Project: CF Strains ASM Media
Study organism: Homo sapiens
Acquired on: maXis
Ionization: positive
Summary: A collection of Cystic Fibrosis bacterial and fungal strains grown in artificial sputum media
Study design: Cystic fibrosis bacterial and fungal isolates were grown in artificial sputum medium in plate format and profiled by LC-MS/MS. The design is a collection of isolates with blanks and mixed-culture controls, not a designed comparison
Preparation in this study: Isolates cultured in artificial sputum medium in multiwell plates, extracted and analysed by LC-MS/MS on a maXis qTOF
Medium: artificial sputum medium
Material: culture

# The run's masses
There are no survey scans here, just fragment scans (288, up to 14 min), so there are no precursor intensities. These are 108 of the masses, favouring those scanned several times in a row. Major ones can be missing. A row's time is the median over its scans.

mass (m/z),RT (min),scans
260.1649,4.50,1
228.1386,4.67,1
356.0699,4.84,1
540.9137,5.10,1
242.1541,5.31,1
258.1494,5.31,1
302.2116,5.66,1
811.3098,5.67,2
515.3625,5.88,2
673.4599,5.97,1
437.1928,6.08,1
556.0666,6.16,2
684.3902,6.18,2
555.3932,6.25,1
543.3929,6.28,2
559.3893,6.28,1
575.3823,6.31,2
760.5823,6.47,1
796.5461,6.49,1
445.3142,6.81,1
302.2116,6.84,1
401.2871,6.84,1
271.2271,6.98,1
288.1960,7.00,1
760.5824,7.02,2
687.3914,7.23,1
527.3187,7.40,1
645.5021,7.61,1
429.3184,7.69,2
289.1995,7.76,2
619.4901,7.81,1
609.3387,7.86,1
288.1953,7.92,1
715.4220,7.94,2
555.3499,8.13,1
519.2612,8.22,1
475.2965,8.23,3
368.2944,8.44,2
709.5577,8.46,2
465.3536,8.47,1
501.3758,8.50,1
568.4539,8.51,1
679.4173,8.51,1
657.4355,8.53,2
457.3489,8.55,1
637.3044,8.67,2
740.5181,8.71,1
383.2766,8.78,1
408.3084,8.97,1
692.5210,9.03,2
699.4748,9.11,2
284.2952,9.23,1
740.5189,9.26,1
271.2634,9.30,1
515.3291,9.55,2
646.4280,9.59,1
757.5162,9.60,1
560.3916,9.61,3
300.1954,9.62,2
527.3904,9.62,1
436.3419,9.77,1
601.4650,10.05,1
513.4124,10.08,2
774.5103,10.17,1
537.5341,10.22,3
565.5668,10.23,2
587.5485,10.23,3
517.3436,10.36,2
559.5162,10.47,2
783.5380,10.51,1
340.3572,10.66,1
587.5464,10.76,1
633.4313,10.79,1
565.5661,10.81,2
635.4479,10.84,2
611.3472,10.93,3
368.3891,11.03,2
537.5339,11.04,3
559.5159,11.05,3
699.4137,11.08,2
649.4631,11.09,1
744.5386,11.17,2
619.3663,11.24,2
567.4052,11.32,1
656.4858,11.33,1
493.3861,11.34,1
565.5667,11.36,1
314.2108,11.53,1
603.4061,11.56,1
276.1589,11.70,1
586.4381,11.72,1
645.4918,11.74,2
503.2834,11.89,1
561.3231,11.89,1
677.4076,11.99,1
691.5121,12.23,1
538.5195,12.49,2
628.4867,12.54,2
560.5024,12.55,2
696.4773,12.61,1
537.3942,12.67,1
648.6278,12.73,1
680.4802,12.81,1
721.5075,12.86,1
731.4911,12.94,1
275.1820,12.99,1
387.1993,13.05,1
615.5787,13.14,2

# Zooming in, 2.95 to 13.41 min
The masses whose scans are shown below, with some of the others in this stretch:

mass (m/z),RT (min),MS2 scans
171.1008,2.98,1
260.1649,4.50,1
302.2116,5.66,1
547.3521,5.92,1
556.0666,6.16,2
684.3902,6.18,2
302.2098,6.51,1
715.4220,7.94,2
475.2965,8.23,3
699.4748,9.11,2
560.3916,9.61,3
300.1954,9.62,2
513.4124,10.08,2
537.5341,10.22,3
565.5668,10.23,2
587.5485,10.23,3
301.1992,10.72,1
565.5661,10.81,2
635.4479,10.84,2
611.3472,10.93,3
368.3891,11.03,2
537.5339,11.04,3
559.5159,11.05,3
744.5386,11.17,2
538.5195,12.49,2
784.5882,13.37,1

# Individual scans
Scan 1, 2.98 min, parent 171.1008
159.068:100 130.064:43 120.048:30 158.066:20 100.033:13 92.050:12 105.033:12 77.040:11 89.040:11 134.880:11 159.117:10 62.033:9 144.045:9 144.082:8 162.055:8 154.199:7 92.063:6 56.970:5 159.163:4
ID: Small ions: 92.050 C6H6N+.

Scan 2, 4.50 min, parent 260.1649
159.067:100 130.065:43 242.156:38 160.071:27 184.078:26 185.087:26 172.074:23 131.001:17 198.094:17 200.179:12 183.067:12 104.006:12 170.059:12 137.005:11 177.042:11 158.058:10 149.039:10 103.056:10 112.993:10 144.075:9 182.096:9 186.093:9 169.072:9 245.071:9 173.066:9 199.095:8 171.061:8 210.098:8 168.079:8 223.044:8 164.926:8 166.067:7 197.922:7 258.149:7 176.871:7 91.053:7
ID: Likely formula C16H21NO2 ([M+H]+, ion C16H22NO2+).

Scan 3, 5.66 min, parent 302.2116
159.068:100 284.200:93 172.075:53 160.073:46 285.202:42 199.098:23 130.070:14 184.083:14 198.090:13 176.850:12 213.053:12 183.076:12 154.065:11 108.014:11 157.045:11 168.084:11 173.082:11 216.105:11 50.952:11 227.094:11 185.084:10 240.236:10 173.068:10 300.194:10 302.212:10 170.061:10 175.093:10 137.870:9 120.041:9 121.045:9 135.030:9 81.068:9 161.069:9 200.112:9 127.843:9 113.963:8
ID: Likely formula C19H27NO2 ([M+H]+, ion C19H28NO2+). Confidence 0.79.
Peaks: m/z 154.065 C11H8N+; m/z 172.075 C11H10NO+ (C8H18O lost); m/z 284.200 C19H26NO+ (H2O lost); m/z 302.212 precursor

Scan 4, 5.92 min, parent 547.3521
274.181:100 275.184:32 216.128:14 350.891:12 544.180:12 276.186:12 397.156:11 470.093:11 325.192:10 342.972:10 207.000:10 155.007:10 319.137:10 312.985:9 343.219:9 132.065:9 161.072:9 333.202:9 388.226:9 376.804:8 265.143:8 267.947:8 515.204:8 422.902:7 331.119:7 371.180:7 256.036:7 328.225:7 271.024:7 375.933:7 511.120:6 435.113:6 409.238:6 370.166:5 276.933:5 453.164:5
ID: Best ion formula, uncertain: C34H47N2O4+. This ion alone may not settle the call.

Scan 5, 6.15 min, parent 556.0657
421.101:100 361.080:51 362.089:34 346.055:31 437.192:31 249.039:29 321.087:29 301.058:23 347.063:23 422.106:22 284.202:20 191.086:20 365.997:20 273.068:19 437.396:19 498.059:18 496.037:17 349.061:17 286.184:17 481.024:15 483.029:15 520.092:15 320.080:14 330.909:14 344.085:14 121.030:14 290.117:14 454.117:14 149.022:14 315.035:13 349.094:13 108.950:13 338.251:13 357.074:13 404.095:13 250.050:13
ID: Best ion formula, uncertain: C22H18Cl2F6N3O3+. Confidence 0.69.
Peaks: m/z 249.039 C10H9ClF3N2+; m/z 454.117 C21H17F5N3O3+ (CHCl2F lost); m/z 483.029 C19H14Cl2F5N2O3+ (C3H4FN lost); m/z 498.059 C20H16Cl2F6N3O+ (C2H2O2 lost)
Chance of each structure for C22H17Cl2F6N3O3 [M+H]+: Fluralaner, Cc1cc(C2=NOC(c3cc(Cl)cc(Cl)c3)(C(F)(F)F)C2)ccc1C(=O)NCC(O)=NCC(F)(F)F (0.25); not listed (0.75)

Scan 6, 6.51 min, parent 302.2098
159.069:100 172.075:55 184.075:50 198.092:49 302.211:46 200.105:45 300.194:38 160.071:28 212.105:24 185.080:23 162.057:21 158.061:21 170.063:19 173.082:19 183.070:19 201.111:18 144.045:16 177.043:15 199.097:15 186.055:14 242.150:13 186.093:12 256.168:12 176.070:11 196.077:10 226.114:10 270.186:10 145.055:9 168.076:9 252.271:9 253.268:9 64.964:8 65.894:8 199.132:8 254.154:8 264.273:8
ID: Losses from the precursor: C2H6O to 256.168. Ranked ion formulas (unconfirmed): C19H28NO2+ 0.19. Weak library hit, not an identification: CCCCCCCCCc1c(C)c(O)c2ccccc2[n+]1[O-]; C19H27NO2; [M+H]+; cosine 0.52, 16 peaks.

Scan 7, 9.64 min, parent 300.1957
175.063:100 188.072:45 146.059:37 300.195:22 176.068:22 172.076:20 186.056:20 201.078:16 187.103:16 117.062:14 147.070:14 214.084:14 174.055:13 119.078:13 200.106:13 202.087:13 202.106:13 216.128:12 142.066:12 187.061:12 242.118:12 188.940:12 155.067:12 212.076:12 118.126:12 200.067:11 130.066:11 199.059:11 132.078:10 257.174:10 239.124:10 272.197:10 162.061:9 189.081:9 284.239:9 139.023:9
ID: Likely formula C19H25NO2 ([M+H]+, ion C19H26NO2+). Confidence 0.81.
Peaks: m/z 130.066 C9H8N+ (C10H18O2 lost); m/z 142.066 C10H8N+ (C9H18O2 lost); m/z 146.059 C9H8NO+ (C10H18O lost); m/z 172.076 C11H10NO+ (C8H16O lost); m/z 174.055 C10H8NO2+ (C9H18 lost); m/z 186.056 C11H8NO2+ (C8H18 lost); m/z 188.072 C11H10NO2+ (C8H16 lost); m/z 200.106 C13H14NO+ (C6H12O lost); m/z 202.087 C12H12NO2+ (C7H14 lost); m/z 242.118 C15H16NO2+ (C4H10 lost); m/z 300.195 precursor
Chance of each structure for C19H25NO2 [M+H]+: 1-hydroxy-3-methyl-2-[(E)-non-2-enyl]quinolin-4-one, CCCCCCC=CCc1c(C)c(=O)c2ccccc2n1O (0.10); not listed (0.90)

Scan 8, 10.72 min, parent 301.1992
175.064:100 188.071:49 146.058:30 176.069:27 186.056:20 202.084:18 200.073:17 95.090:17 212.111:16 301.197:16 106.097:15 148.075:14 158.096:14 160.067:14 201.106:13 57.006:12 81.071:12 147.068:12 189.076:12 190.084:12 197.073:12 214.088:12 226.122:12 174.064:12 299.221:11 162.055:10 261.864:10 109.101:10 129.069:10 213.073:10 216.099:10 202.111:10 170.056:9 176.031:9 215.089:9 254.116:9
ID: Small ions: 109.101 C8H13+, 106.097 C3H12N3O+.

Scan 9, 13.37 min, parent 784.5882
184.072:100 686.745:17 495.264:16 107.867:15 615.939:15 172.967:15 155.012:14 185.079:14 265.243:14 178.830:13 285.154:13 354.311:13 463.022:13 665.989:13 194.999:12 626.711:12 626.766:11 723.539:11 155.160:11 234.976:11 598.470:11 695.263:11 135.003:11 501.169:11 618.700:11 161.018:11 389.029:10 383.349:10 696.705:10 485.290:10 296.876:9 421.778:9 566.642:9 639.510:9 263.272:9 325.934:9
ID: Best ion formula, uncertain: C44H83NO8P+. Much of the strong signal is not assigned to this ion.

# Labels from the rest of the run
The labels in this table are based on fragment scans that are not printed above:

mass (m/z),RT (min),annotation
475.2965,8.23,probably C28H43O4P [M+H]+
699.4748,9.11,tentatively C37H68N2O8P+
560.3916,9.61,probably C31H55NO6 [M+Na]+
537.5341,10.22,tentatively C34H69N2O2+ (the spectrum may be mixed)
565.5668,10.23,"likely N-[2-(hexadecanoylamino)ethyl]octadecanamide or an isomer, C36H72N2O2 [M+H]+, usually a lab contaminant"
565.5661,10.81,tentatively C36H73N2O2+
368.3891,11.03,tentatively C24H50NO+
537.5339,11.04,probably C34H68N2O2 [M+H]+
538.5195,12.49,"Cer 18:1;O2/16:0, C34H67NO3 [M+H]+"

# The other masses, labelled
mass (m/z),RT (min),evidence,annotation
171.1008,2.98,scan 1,unknown
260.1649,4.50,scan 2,probably C16H21NO2 [M+H]+
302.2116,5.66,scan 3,probably C19H27NO2 [M+H]+
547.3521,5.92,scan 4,tentatively C34H47N2O4+
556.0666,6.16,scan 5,tentatively C22H18Cl2F6N3O3+
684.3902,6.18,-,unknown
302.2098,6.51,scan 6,unknown
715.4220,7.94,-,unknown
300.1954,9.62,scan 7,probably C19H25NO2 [M+H]+
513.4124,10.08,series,"likely a PEG-type polymer or detergent, in a series 44.026 Da apart in neutral mass"
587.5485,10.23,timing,"probably [M+Na]+ of the molecule that gives 565.5668 (likely N-[2-(hexadecanoylamino)ethyl]octadecanamide or an isomer), usually a lab contaminant"
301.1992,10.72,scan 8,unknown
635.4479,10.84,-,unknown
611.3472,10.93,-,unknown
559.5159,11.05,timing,probably [M+Na]+ of the molecule that gives 537.5339 (C34H68N2O2)
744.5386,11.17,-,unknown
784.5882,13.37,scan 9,tentatively C44H83NO8P+ (the spectrum may be mixed)

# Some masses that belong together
- At 10.23 min, 2 masses probably come from one molecule, likely N-[2-(hexadecanoylamino)ethyl]octadecanamide or an isomer (C36H72N2O2), usually a lab contaminant: 565.5668 [M+H]+ and 587.5485 [M+Na]+.
- At 11.04 min, 2 masses probably come from one molecule, C34H68N2O2: 537.5339 [M+H]+ and 559.5159 [M+Na]+.